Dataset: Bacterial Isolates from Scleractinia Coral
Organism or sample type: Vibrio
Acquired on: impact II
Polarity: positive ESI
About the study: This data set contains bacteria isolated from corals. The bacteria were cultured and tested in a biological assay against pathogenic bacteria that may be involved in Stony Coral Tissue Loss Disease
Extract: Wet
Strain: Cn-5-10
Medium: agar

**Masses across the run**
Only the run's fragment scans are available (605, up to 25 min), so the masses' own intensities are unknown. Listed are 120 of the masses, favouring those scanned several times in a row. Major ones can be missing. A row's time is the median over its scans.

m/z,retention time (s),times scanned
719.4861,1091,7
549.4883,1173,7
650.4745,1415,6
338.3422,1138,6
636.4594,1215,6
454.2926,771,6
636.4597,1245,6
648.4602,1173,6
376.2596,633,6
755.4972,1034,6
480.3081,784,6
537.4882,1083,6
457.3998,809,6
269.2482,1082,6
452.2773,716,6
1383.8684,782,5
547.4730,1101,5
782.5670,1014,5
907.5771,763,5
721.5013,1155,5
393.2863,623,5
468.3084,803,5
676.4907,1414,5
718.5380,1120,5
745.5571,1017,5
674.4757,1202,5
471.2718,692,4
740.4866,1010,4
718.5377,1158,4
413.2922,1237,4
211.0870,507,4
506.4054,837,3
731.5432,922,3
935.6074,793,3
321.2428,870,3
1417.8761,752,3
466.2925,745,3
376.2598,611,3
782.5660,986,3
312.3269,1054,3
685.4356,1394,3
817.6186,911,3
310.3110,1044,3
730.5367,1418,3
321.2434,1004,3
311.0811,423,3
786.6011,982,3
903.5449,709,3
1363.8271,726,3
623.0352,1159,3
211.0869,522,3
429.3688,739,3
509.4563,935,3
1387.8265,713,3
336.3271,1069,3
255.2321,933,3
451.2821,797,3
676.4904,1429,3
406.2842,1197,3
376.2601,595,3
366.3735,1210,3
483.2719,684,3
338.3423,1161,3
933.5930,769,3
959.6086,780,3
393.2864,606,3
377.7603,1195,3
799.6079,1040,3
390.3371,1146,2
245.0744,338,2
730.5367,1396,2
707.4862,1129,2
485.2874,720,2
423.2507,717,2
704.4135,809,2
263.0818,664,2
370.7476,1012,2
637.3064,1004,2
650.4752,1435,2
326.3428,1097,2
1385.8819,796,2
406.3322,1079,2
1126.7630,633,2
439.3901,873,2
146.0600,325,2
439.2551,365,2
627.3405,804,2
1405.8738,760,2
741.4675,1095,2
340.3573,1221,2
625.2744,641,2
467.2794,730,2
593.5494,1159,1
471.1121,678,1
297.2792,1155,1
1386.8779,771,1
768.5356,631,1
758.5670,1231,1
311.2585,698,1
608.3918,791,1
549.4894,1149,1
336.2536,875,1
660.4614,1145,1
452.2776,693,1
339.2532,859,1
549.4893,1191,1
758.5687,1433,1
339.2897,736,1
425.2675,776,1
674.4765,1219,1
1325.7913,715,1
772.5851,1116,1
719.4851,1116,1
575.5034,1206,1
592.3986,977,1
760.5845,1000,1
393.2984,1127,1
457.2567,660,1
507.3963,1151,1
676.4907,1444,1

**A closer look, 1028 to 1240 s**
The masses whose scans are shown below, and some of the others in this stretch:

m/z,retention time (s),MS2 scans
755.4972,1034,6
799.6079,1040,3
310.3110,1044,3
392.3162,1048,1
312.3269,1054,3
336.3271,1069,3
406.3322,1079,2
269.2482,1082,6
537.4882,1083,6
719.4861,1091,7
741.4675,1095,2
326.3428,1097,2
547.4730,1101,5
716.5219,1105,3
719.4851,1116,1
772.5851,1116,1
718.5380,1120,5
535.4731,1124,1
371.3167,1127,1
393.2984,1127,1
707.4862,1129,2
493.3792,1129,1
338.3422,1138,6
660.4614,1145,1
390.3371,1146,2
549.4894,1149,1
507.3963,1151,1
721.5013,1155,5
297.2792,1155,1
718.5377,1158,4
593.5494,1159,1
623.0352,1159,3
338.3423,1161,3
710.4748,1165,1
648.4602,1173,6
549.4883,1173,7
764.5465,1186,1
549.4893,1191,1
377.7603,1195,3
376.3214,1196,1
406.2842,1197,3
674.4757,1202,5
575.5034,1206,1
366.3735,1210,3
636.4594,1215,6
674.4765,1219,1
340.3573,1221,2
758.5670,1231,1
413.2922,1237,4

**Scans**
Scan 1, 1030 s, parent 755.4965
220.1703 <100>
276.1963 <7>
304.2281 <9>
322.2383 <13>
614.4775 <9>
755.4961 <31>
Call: Formula candidates: C40H72N2O9P+ 0.13.

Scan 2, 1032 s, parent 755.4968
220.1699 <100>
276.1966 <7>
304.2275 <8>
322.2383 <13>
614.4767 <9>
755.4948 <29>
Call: Formula candidates: C40H72N2O9P+ 0.13.

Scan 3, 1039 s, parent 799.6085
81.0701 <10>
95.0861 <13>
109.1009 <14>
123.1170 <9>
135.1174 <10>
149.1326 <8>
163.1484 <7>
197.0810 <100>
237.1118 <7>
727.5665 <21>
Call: By mass alone: 163.1484 C12H19+, 149.1326 C11H17+, 135.1174 C10H15+, 123.1170 C9H15+, 109.1009 C8H13+, 95.0861 C7H11+, 81.0701 C6H9+.

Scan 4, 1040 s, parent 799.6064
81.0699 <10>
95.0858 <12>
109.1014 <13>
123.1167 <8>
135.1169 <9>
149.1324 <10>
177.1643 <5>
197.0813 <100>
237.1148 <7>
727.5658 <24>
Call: By mass alone: 149.1324 C11H17+, 135.1169 C10H15+, 123.1167 C9H15+, 109.1014 C8H13+, 95.0858 C7H11+, 81.0699 C6H9+.

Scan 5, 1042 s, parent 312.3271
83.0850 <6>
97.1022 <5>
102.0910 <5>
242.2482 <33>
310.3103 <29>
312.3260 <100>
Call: Tentatively amylamine-C15:0, CCCCCCCCCCCCCCC(=O)NCCCCC or a related isomer (C20H41NO, [M+H]+).
Candidates for C20H41NO [M+H]+, with the chance of each:
- amylamine-C15:0, CCCCCCCCCCCCCCC(=O)NCCCCC (0.35)
- other (0.65)
Assigned peaks:
- m/z 83.0850 C6H11+
- m/z 97.1022 C7H13+
- m/z 102.0910 C5H12NO+
- m/z 242.2482 C15H32NO+ loss of C5H10
- m/z 312.3260 precursor

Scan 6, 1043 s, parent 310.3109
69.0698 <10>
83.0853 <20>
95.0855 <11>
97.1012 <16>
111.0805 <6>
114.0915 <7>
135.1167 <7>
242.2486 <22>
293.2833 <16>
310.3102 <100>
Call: Likely the lipid FA 20:1 amide (C20H39NO, [M+H]+).
Assigned peaks:
- m/z 69.0698 C5H9+
- m/z 83.0853 C6H11+
- m/z 95.0855 C7H11+
- m/z 97.1012 C7H13+
- m/z 111.0805 C7H11O+ loss of C13H29N
- m/z 114.0915 C6H12NO+ loss of C14H28
- m/z 135.1167 C10H15+
- m/z 242.2486 C15H32NO+ loss of C5H8
- m/z 293.2833 C20H37O+ loss of NH3
- m/z 310.3102 precursor

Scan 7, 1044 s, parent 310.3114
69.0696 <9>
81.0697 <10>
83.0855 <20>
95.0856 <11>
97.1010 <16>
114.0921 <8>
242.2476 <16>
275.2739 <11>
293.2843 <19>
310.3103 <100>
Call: Ion C20H40NO+, likely [M+H]+ of C20H39NO; structure open.
Assigned peaks:
- m/z 69.0696 C5H9+
- m/z 81.0697 C6H9+
- m/z 83.0855 C6H11+
- m/z 95.0856 C7H11+
- m/z 97.1010 C7H13+
- m/z 114.0921 C6H12NO+ loss of C14H28
- m/z 242.2476 C15H32NO+ loss of C5H8
- m/z 275.2739 C20H35+ loss of H2O + NH3
- m/z 293.2843 C20H37O+ loss of NH3
- m/z 310.3103 precursor

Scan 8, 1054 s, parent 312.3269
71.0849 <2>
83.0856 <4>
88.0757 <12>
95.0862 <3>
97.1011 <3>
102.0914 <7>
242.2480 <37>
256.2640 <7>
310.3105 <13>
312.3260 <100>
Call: Ion C20H42NO+, likely [M+H]+ of C20H41NO; structure open.
Candidates for C20H41NO [M+H]+, with the chance of each:
- amylamine-C15:0, CCCCCCCCCCCCCCC(=O)NCCCCC (0.14)
- CCCCCCCCCCCCCCC(=O)NCCC(C)C (in silico) (0.10)
- CCCCCCCCCCCCCCC(=O)NCC(C)CC (in silico) (0.06)
- other (0.70)
Assigned peaks:
- m/z 71.0849 C5H11+
- m/z 83.0856 C6H11+
- m/z 88.0757 C4H10NO+
- m/z 95.0862 C7H11+
- m/z 97.1011 C7H13+
- m/z 102.0914 C5H12NO+
- m/z 242.2480 C15H32NO+ loss of C5H10
- m/z 256.2640 C16H34NO+ loss of C4H8
- m/z 312.3260 precursor

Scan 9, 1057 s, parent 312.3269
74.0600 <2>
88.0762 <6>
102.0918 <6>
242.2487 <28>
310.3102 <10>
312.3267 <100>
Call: Tentatively amylamine-C15:0, CCCCCCCCCCCCCCC(=O)NCCCCC or a related isomer (C20H41NO, [M+H]+).
Candidates for C20H41NO [M+H]+, with the chance of each:
- amylamine-C15:0, CCCCCCCCCCCCCCC(=O)NCCCCC (0.35)
- other (0.65)
Assigned peaks:
- m/z 74.0600 C3H8NO+
- m/z 88.0762 C4H10NO+
- m/z 102.0918 C5H12NO+
- m/z 242.2487 C15H32NO+ loss of C5H10
- m/z 312.3267 precursor

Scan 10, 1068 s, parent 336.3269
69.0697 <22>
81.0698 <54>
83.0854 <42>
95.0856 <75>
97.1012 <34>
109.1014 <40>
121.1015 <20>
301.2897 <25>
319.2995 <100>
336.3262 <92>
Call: Ion C22H42NO+, likely [M+H]+ of C22H41NO; structure open.
Assigned peaks:
- m/z 69.0697 C5H9+
- m/z 81.0698 C6H9+
- m/z 83.0854 C6H11+
- m/z 95.0856 C7H11+
- m/z 97.1012 C7H13+
- m/z 109.1014 C8H13+
- m/z 121.1015 C9H13+
- m/z 301.2897 C22H37+ loss of H2O + NH3
- m/z 319.2995 C22H39O+ loss of NH3
- m/z 336.3262 precursor

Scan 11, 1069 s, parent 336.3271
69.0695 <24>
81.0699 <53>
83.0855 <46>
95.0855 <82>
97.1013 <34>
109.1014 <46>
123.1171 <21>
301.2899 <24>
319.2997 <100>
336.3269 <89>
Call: Ion C22H42NO+, likely [M+H]+ of C22H41NO; structure open.
Assigned peaks:
- m/z 69.0695 C5H9+
- m/z 81.0699 C6H9+
- m/z 83.0855 C6H11+
- m/z 95.0855 C7H11+
- m/z 97.1013 C7H13+
- m/z 109.1014 C8H13+
- m/z 123.1171 C9H15+
- m/z 301.2899 C22H37+ loss of H2O + NH3
- m/z 319.2997 C22H39O+ loss of NH3
- m/z 336.3269 precursor

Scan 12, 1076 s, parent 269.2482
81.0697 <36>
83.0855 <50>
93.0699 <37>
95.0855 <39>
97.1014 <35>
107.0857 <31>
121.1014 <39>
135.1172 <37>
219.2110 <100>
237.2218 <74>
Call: The ion is C17H33O2+. May be an in-source fragment.
Assigned peaks:
- m/z 81.0697 C6H9+ loss of C11H24O2
- m/z 83.0855 C6H11+ loss of C11H22O2
- m/z 93.0699 C7H9+
- m/z 95.0855 C7H11+ loss of C10H22O2
- m/z 97.1014 C7H13+ loss of C10H20O2
- m/z 107.0857 C8H11+
- m/z 121.1014 C9H13+
- m/z 135.1172 C10H15+
- m/z 219.2110 C16H27+
- m/z 237.2218 C16H29O+ loss of CH4O

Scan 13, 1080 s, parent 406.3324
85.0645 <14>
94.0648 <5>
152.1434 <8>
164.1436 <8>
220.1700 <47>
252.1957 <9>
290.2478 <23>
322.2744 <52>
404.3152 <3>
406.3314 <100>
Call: The ion is C25H44NO3+.
Assigned peaks:
- m/z 85.0645 C5H9O+
- m/z 94.0648 C6H8N+
- m/z 152.1434 C10H18N+
- m/z 164.1436 C11H18N+
- m/z 220.1700 C14H22NO+ loss of C11H22O2
- m/z 252.1957 C15H26NO2+ loss of C10H18O
- m/z 290.2478 C19H32NO+ loss of C6H12O2
- m/z 322.2744 C20H36NO2+ loss of C5H8O
- m/z 406.3314 precursor

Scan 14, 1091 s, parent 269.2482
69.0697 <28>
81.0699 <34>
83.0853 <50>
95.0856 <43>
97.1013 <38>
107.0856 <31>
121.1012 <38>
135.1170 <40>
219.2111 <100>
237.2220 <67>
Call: The ion is C17H33O2+. Likely class: Fatty Acyls. May be an in-source fragment.
Assigned peaks:
- m/z 69.0697 C5H9+
- m/z 81.0699 C6H9+ loss of C11H24O2
- m/z 83.0853 C6H11+ loss of C11H22O2
- m/z 95.0856 C7H11+ loss of C10H22O2
- m/z 97.1013 C7H13+ loss of C10H20O2
- m/z 107.0856 C8H11+
- m/z 121.1012 C9H13+
- m/z 135.1170 C10H15+
- m/z 219.2111 C16H27+
- m/z 237.2220 C16H29O+ loss of CH4O

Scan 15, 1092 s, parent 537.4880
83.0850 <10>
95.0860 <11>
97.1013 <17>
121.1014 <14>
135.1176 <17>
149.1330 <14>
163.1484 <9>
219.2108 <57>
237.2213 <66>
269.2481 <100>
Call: The ion is C34H65O4+. Likely class: Fatty Acyls.
Assigned peaks:
- m/z 83.0850 C6H11+
- m/z 95.0860 C7H11+
- m/z 97.1013 C7H13+
- m/z 121.1014 C9H13+
- m/z 135.1176 C10H15+
- m/z 149.1330 C11H17+
- m/z 163.1484 C12H19+
- m/z 219.2108 C16H27+
- m/z 237.2213 C16H29O+
- m/z 269.2481 C17H33O2+

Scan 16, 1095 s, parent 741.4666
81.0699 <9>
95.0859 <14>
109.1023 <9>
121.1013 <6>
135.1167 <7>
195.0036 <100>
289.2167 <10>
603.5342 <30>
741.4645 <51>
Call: Tentative composition C38H71NaO10P+.
Assigned peaks:
- m/z 81.0699 C6H9+
- m/z 95.0859 C7H11+
- m/z 121.1013 C9H13+
- m/z 135.1167 C10H15+
- m/z 195.0036 C3H9NaO6P+
- m/z 289.2167 C19H29O2+
- m/z 741.4645 precursor

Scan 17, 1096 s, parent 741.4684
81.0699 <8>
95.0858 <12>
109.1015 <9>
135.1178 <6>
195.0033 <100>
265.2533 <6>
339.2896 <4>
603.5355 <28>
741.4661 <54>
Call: Tentative composition C38H71NaO10P+.
Assigned peaks:
- m/z 81.0699 C6H9+
- m/z 95.0858 C7H11+
- m/z 109.1015 C8H13+
- m/z 135.1178 C10H15+
- m/z 195.0033 C3H9NaO6P+
- m/z 265.2533 C18H33O+
- m/z 339.2896 C21H39O3+
- m/z 741.4661 precursor

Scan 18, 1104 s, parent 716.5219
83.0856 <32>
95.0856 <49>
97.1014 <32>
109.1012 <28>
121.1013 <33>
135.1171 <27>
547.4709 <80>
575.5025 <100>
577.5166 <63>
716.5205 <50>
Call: [M+H]+ of PE 34:2, C39H74NO8P (rule-based lipid annotation).
Assigned peaks:
- m/z 83.0856 C6H11+
- m/z 95.0856 C7H11+
- m/z 97.1014 C7H13+
- m/z 109.1012 C8H13+
- m/z 121.1013 C9H13+
- m/z 135.1171 C10H15+
- m/z 547.4709 C35H63O4+ loss of C4H12NO4P
- m/z 575.5025 C37H67O4+ loss of C2H8NO4P
- m/z 577.5166 C37H69O4+ loss of C2H6NO4P
- m/z 716.5205 precursor

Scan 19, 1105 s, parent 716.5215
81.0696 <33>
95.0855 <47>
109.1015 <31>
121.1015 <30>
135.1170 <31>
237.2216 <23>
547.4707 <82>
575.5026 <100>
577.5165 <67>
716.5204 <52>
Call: Lipid: PE 34:2 (C39H74NO8P, [M+H]+). Sum composition; the individual chains are not resolved.
Assigned peaks:
- m/z 81.0696 C6H9+
- m/z 95.0855 C7H11+
- m/z 109.1015 C8H13+
- m/z 121.1015 C9H13+
- m/z 135.1170 C10H15+
- m/z 237.2216 C16H29O+
- m/z 547.4707 C35H63O4+ loss of C4H12NO4P
- m/z 575.5026 C37H67O4+ loss of C2H8NO4P
- m/z 577.5165 C37H69O4+ loss of C2H6NO4P
- m/z 716.5204 precursor

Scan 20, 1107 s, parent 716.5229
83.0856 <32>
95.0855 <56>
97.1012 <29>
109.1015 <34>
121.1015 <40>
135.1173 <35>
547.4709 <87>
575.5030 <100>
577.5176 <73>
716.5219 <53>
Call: phosphatidylethanolamine; PE 34:2; C39H74NO8P; [M+H]+.
Assigned peaks:
- m/z 83.0856 C6H11+
- m/z 95.0855 C7H11+
- m/z 97.1012 C7H13+
- m/z 109.1015 C8H13+
- m/z 121.1015 C9H13+
- m/z 135.1173 C10H15+
- m/z 547.4709 C35H63O4+ loss of C4H12NO4P
- m/z 575.5030 C37H67O4+ loss of C2H8NO4P
- m/z 577.5176 C37H69O4+ loss of C2H6NO4P
- m/z 716.5219 precursor

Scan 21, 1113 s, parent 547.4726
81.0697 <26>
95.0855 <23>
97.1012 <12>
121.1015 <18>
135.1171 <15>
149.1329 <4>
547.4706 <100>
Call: Precursor ion composition C35H63O4+; no structure assigned.
Assigned peaks:
- m/z 81.0697 C6H9+
- m/z 95.0855 C7H11+
- m/z 97.1012 C7H13+
- m/z 121.1015 C9H13+
- m/z 135.1171 C10H15+
- m/z 149.1329 C11H17+
- m/z 547.4706 precursor

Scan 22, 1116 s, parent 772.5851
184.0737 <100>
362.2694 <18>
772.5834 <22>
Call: Ion C43H83NO8P+, likely [M+H]+ of C43H82NO8P; structure open.
Assigned peaks:
- m/z 184.0737 C5H15NO4P+
- m/z 362.2694 C22H36NO3+
- m/z 772.5834 precursor

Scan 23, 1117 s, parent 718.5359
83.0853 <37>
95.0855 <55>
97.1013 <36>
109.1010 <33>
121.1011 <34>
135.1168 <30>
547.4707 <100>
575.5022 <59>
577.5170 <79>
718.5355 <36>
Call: PE 34:1, C39H76NO8P, [M+H]+; phosphatidylethanolamine by its class-specific fragments.
Assigned peaks:
- m/z 83.0853 C6H11+
- m/z 95.0855 C7H11+
- m/z 97.1013 C7H13+
- m/z 109.1010 C8H13+
- m/z 121.1011 C9H13+
- m/z 135.1168 C10H15+
- m/z 547.4707 C35H63O4+
- m/z 575.5022 C37H67O4+
- m/z 577.5170 C37H69O4+ loss of C2H8NO4P
- m/z 718.5355 precursor

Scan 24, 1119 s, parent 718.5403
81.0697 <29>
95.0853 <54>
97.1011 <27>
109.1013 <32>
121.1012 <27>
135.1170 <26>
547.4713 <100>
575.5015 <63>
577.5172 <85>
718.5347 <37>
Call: phosphatidylethanolamine; PE 34:1; C39H76NO8P; [M+H]+.
Assigned peaks:
- m/z 81.0697 C6H9+
- m/z 95.0853 C7H11+
- m/z 97.1011 C7H13+
- m/z 109.1013 C8H13+
- m/z 121.1012 C9H13+
- m/z 135.1170 C10H15+
- m/z 547.4713 C35H63O4+
- m/z 575.5015 C37H67O4+
- m/z 577.5172 C37H69O4+ loss of C2H8NO4P
- m/z 718.5347 precursor

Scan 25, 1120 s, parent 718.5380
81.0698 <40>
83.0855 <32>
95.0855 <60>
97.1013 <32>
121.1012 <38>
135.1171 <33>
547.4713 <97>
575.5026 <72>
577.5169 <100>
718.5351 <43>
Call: Lipid: PE 34:1 (C39H76NO8P, [M+H]+). Only the total of carbons and double bonds is known.
Assigned peaks:
- m/z 81.0698 C6H9+
- m/z 83.0855 C6H11+
- m/z 95.0855 C7H11+
- m/z 97.1013 C7H13+
- m/z 121.1012 C9H13+
- m/z 135.1171 C10H15+
- m/z 547.4713 C35H63O4+
- m/z 575.5026 C37H67O4+
- m/z 577.5169 C37H69O4+ loss of C2H8NO4P
- m/z 718.5351 precursor

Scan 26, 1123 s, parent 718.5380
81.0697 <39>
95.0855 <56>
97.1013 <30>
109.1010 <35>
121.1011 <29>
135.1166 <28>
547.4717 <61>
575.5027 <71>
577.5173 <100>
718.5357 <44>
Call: Lipid: PE 34:1 (C39H76NO8P, [M+H]+).
Assigned peaks:
- m/z 81.0697 C6H9+
- m/z 95.0855 C7H11+
- m/z 97.1013 C7H13+
- m/z 109.1010 C8H13+
- m/z 121.1011 C9H13+
- m/z 135.1166 C10H15+
- m/z 547.4717 C35H63O4+
- m/z 575.5027 C37H67O4+
- m/z 577.5173 C37H69O4+ loss of C2H8NO4P
- m/z 718.5357 precursor

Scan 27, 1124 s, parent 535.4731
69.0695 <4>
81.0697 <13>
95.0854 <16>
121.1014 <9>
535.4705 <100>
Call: Tentative composition C34H63O4+.
Assigned peaks:
- m/z 69.0695 C5H9+
- m/z 81.0697 C6H9+
- m/z 95.0854 C7H11+
- m/z 121.1014 C9H13+
- m/z 535.4705 precursor

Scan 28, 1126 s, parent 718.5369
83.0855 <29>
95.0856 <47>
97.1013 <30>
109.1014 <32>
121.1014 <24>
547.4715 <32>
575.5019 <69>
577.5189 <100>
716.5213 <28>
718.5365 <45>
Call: Level 3: PE 34:1 | C39H76NO8P | [M+H]+.
Assigned peaks:
- m/z 83.0855 C6H11+
- m/z 95.0856 C7H11+
- m/z 97.1013 C7H13+
- m/z 109.1014 C8H13+
- m/z 121.1014 C9H13+
- m/z 547.4715 C35H63O4+
- m/z 575.5019 C37H67O4+
- m/z 577.5189 C37H69O4+ loss of C2H8NO4P
- m/z 718.5365 precursor

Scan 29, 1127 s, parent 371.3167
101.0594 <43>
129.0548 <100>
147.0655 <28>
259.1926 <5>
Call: The ion is C22H43O4+.
Assigned peaks:
- m/z 101.0594 C5H9O2+
- m/z 129.0548 C6H9O3+
- m/z 147.0655 C6H11O4+

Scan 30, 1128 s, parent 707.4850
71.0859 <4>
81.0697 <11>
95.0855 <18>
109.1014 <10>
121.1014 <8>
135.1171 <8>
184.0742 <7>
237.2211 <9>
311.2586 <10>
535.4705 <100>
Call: Ion C37H72O10P+, likely [M+H]+ of C37H71O10P; structure open. Likely class: Glycerophospholipids.
Assigned peaks:
- m/z 71.0859 C5H11+
- m/z 81.0697 C6H9+
- m/z 95.0855 C7H11+
- m/z 109.1014 C8H13+
- m/z 121.1014 C9H13+
- m/z 135.1171 C10H15+
- m/z 237.2211 C16H29O+
- m/z 311.2586 C19H35O3+
- m/z 535.4705 C34H63O4+ loss of C3H9O6P

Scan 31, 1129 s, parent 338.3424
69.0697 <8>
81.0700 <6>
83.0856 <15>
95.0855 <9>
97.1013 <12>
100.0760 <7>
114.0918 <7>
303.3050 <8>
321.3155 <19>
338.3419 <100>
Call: Level 3: C22H43NO | [M+H]+ | FA 22:1 amide or isomer.
Assigned peaks:
- m/z 81.0700 C6H9+
- m/z 83.0856 C6H11+
- m/z 95.0855 C7H11+
- m/z 97.1013 C7H13+
- m/z 100.0760 C5H10NO+
- m/z 114.0918 C6H12NO+
- m/z 303.3050 C22H39+ loss of H2O + NH3
- m/z 321.3155 C22H41O+ loss of NH3
- m/z 338.3419 precursor

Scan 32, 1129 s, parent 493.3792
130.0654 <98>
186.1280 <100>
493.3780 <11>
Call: Tentative composition C32H49N2O2+.
Assigned peaks:
- m/z 130.0654 C9H8N+
- m/z 186.1280 C13H16N+
- m/z 493.3780 precursor

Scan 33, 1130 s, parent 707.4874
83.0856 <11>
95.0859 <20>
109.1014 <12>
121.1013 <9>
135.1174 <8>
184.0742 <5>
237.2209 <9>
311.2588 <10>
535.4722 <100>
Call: Ion C37H72O10P+, likely [M+H]+ of C37H71O10P; structure open. Likely class: Glycerophospholipids.
Assigned peaks:
- m/z 83.0856 C6H11+
- m/z 95.0859 C7H11+
- m/z 109.1014 C8H13+
- m/z 121.1013 C9H13+
- m/z 135.1174 C10H15+
- m/z 237.2209 C16H29O+
- m/z 311.2588 C19H35O3+
- m/z 535.4722 C34H63O4+ loss of C3H9O6P

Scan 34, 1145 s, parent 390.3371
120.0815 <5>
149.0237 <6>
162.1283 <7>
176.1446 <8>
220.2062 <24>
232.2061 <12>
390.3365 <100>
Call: Tentative composition C25H44NO2+.
Candidates for C25H43NO2 [M+H]+, with the chance of each:
- N-[2-hydroxy-2-(4-propylphenyl)ethyl]tetradecanamide, CCCCCCCCCCCCCC(=O)NCC(O)c1ccc(CCC)cc1 (0.07)
- COCOC(CCCCC1CCCCC1)CCc1ccc(C(C)(C)C)c(N)c1 (0.03)
- other (0.90)
Assigned peaks:
- m/z 120.0815 C8H10N+
- m/z 162.1283 C11H16N+
- m/z 176.1446 C12H18N+
- m/z 220.2062 C15H26N+ loss of C10H18O2
- m/z 232.2061 C16H26N+ loss of C9H18O2
- m/z 390.3365 precursor

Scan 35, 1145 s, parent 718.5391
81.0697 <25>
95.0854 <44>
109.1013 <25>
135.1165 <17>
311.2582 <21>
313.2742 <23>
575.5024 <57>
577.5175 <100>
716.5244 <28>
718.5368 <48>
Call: Lipid: PE 34:1 (C39H76NO8P, [M+H]+).
Assigned peaks:
- m/z 81.0697 C6H9+
- m/z 95.0854 C7H11+
- m/z 109.1013 C8H13+
- m/z 135.1165 C10H15+
- m/z 311.2582 C19H35O3+
- m/z 313.2742 C19H37O3+
- m/z 575.5024 C37H67O4+
- m/z 577.5175 C37H69O4+ loss of C2H8NO4P
- m/z 718.5368 precursor

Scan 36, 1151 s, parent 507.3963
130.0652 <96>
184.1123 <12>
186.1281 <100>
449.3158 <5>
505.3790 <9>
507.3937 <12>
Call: By mass alone: 130.0652 C9H8N+. Possible markers: 130.0652 (indole methylene). Formula candidates: C33H51N2O2+ 0.32.

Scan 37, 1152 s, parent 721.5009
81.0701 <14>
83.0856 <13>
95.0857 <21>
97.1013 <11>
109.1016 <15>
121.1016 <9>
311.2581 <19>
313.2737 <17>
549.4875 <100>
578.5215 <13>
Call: Ion C38H74O10P+, likely [M+H]+ of C38H73O10P; structure open. Likely class: Glycerophospholipids.
Assigned peaks:
- m/z 81.0701 C6H9+
- m/z 83.0856 C6H11+
- m/z 95.0857 C7H11+
- m/z 97.1013 C7H13+
- m/z 109.1016 C8H13+
- m/z 121.1016 C9H13+
- m/z 311.2581 C19H35O3+
- m/z 313.2737 C19H37O3+
- m/z 549.4875 C35H65O4+ loss of C3H9O6P

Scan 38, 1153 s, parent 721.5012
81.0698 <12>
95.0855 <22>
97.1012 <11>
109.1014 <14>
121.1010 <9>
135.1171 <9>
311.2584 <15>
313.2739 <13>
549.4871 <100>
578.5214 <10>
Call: Ion C38H74O10P+, likely [M+H]+ of C38H73O10P; structure open.
Assigned peaks:
- m/z 81.0698 C6H9+
- m/z 95.0855 C7H11+
- m/z 97.1012 C7H13+
- m/z 109.1014 C8H13+
- m/z 121.1010 C9H13+
- m/z 135.1171 C10H15+
- m/z 311.2584 C19H35O3+
- m/z 313.2739 C19H37O3+
- m/z 549.4871 C35H65O4+ loss of C3H9O6P

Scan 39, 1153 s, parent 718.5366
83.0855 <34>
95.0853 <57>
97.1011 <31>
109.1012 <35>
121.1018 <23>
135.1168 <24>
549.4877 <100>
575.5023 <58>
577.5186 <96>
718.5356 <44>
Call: phosphatidylethanolamine; PE 34:1; C39H76NO8P; [M+H]+. Sum composition; the individual chains are not resolved.
Assigned peaks:
- m/z 83.0855 C6H11+
- m/z 95.0853 C7H11+
- m/z 97.1011 C7H13+
- m/z 109.1012 C8H13+
- m/z 121.1018 C9H13+
- m/z 135.1168 C10H15+
- m/z 549.4877 C35H65O4+ loss of C4H12NO4P
- m/z 575.5023 C37H67O4+
- m/z 577.5186 C37H69O4+ loss of C2H8NO4P
- m/z 718.5356 precursor

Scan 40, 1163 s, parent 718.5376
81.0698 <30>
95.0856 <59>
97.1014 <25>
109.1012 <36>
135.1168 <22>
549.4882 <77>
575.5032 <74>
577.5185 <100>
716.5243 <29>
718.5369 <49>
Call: Lipid: PE 34:1 (C39H76NO8P, [M+H]+).
Assigned peaks:
- m/z 81.0698 C6H9+
- m/z 95.0856 C7H11+
- m/z 97.1014 C7H13+
- m/z 109.1012 C8H13+
- m/z 135.1168 C10H15+
- m/z 549.4882 C35H65O4+ loss of C4H12NO4P
- m/z 575.5032 C37H67O4+
- m/z 577.5185 C37H69O4+ loss of C2H8NO4P
- m/z 718.5369 precursor

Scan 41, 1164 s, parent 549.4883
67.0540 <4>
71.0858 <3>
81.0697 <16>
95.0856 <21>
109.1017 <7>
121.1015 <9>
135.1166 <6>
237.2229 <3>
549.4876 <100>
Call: Tentative composition C35H65O4+.
Assigned peaks:
- m/z 67.0540 C5H7+
- m/z 71.0858 C5H11+
- m/z 81.0697 C6H9+
- m/z 95.0856 C7H11+
- m/z 109.1017 C8H13+
- m/z 121.1015 C9H13+
- m/z 135.1166 C10H15+
- m/z 237.2229 C16H29O+
- m/z 549.4876 precursor

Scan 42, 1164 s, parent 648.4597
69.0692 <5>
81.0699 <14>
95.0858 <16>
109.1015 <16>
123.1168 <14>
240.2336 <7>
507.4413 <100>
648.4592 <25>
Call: Fragments are those of a phosphatidylethanolamine. Mass fits PE 29:1, C34H66NO8P, as [M+H]+.
Assigned peaks:
- m/z 69.0692 C5H9+
- m/z 81.0699 C6H9+
- m/z 95.0858 C7H11+
- m/z 109.1015 C8H13+
- m/z 123.1168 C9H15+
- m/z 240.2336 C15H30NO+
- m/z 507.4413 C32H59O4+ loss of C2H8NO4P
- m/z 648.4592 precursor

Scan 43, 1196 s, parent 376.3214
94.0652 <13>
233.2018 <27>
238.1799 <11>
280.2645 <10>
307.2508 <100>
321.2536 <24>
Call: Tentative composition C24H42NO2+.
Candidates for C24H41NO2 [M+H]+, with the chance of each:
- 12-hydroxy-N-phenyloctadecanamide, CCCCCCC(O)CCCCCCCCCCC(=O)Nc1ccccc1 (0.11)
- 9-hydroxy-N-phenyloctadecanamide, CCCCCCCCCC(O)CCCCCCCC(=O)Nc1ccccc1 (0.03)
- other (0.86)
Assigned peaks:
- m/z 94.0652 C6H8N+
- m/z 238.1799 C14H24NO2+ loss of C10H18
- m/z 280.2645 C18H34NO+ loss of C6H8O
- m/z 307.2508 C19H33NO2+•

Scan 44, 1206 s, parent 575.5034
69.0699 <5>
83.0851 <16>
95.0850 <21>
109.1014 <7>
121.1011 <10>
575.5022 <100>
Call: Tentative composition C37H67O4+.
Assigned peaks:
- m/z 69.0699 C5H9+
- m/z 83.0851 C6H11+
- m/z 95.0850 C7H11+
- m/z 109.1014 C8H13+
- m/z 121.1011 C9H13+
- m/z 575.5022 precursor

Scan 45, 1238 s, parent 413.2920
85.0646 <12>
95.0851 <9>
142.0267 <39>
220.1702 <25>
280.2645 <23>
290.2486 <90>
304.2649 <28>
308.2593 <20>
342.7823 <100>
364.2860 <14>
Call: By mass alone: 95.0851 C7H11+.

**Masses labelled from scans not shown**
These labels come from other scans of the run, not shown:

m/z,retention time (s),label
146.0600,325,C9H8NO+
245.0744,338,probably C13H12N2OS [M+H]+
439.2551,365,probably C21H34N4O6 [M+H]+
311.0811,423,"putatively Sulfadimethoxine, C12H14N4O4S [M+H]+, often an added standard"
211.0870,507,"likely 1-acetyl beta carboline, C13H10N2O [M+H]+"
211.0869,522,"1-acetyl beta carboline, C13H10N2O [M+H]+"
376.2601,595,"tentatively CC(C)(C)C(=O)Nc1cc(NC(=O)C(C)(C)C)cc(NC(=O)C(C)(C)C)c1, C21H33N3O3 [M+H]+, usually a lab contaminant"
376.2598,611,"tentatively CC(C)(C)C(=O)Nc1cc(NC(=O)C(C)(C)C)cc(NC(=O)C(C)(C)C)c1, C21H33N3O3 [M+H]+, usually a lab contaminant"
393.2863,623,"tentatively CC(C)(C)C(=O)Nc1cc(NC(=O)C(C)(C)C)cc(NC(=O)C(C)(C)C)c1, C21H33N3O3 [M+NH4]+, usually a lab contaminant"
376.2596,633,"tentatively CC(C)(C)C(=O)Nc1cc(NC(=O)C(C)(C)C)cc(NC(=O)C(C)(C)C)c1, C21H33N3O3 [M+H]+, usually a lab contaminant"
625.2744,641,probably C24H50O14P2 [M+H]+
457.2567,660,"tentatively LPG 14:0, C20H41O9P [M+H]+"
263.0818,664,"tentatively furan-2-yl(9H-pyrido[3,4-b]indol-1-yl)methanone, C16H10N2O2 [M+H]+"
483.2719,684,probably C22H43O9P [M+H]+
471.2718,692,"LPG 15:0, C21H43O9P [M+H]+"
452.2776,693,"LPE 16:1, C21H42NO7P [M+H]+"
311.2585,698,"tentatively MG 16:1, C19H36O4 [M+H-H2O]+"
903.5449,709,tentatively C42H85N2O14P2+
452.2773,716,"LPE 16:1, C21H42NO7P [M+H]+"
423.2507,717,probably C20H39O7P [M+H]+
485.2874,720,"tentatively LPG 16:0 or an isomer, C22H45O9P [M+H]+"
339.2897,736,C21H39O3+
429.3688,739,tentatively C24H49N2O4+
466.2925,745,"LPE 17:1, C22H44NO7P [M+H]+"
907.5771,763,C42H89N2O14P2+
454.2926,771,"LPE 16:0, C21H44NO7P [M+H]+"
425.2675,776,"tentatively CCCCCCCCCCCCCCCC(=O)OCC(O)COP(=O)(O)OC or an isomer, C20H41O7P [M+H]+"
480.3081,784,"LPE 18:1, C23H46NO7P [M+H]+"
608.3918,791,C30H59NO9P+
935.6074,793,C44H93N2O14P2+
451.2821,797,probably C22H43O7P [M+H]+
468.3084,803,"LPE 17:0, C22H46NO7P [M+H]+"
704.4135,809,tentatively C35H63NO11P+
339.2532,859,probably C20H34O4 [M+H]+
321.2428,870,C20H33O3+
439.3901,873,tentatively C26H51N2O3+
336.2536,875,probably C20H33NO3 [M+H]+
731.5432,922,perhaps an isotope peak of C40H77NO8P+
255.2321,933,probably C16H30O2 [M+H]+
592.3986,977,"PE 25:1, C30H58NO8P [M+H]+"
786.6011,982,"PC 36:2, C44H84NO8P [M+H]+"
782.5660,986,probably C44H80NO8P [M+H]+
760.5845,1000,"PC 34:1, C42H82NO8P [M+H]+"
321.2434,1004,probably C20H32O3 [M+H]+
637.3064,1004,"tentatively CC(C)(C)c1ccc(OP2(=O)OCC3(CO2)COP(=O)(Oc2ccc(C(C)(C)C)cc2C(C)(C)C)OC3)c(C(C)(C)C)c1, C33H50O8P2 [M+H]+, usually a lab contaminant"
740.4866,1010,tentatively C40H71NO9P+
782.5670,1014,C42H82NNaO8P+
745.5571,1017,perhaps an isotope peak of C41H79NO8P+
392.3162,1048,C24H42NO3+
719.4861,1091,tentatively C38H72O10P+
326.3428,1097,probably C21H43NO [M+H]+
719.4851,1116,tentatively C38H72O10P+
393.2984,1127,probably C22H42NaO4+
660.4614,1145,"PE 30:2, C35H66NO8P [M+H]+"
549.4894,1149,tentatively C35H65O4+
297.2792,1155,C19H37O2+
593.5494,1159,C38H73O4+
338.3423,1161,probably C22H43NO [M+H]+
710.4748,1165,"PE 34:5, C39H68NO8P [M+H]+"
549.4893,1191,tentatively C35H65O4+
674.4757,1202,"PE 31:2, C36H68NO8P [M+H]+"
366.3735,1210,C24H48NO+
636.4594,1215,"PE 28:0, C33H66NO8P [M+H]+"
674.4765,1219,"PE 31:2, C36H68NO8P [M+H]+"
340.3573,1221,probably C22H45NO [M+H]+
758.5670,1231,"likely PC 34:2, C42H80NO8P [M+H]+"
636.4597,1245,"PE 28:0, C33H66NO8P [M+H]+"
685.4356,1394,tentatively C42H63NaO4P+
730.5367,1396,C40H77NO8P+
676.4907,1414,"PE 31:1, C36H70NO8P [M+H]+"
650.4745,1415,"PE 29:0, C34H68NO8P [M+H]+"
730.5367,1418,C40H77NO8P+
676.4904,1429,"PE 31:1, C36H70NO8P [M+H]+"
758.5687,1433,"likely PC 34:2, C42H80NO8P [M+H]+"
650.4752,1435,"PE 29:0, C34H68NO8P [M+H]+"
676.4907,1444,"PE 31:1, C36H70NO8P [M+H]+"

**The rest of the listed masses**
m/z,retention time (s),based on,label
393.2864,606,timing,"probably [M+NH4]+ of the molecule that gives 376.2598 (C21H33N3O3), usually a lab contaminant"
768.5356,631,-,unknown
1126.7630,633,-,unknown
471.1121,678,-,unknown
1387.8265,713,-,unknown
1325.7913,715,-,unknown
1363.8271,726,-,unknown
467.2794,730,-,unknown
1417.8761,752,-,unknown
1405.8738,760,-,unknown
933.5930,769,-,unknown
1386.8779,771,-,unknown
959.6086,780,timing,probably [2M+H]+ of the molecule that gives 480.3081 (LPE 18:1)
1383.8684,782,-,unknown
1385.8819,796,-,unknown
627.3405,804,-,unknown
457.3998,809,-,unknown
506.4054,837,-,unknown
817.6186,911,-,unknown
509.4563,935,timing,probably [2M+H]+ of the molecule that gives 255.2321 (C16H30O2)
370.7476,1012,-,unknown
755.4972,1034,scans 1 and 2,unknown
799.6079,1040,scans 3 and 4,unknown
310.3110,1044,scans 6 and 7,"likely FA 20:1 amide, C20H39NO [M+H]+, usually a lab contaminant"
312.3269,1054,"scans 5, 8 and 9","tentatively amylamine-C15:0 or an isomer, C20H41NO [M+H]+"
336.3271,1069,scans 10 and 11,probably C22H41NO [M+H]+
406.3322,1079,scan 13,C25H44NO3+
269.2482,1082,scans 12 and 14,C17H33O2+
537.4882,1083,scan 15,C34H65O4+
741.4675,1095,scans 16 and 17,tentatively C38H71NaO10P+
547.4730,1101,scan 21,C35H63O4+
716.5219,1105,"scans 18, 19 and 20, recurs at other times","PE 34:2, C39H74NO8P [M+H]+ (perhaps background, or a peak's tail)"
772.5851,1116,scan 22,probably C43H82NO8P [M+H]+
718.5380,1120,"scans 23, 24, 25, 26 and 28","PE 34:1, C39H76NO8P [M+H]+"
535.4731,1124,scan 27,tentatively C34H63O4+
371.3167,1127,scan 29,C22H43O4+
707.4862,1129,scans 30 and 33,probably C37H71O10P [M+H]+
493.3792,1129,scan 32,tentatively C32H49N2O2+
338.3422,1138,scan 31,"tentatively FA 22:1 amide or an isomer, C22H43NO [M+H]+, usually a lab contaminant"
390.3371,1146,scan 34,tentatively C25H44NO2+
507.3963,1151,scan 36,unknown
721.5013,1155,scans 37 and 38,probably C38H73O10P [M+H]+
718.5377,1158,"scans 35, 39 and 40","PE 34:1, C39H76NO8P [M+H]+"
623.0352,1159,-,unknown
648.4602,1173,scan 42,"PE 29:1, C34H66NO8P [M+H]+"
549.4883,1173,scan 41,tentatively C35H65O4+
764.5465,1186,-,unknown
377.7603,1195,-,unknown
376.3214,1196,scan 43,tentatively C24H42NO2+
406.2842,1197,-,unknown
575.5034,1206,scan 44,tentatively C37H67O4+
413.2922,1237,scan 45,unknown

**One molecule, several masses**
- At 611 s, 2 masses probably come from one molecule, tentatively CC(C)(C)C(=O)Nc1cc(NC(=O)C(C)(C)C)cc(NC(=O)C(C)(C)C)c1 (C21H33N3O3), usually a lab contaminant: 376.2598 [M+H]+ and 393.2864 [M+NH4]+.
- At 784 s, 2 masses probably come from one molecule, LPE 18:1 (C23H46NO7P): 480.3081 [M+H]+ and 959.6086 [2M+H]+.
- At 933 s, 2 masses probably come from one molecule, C16H30O2: 255.2321 [M+H]+ and 509.4563 [2M+H]+.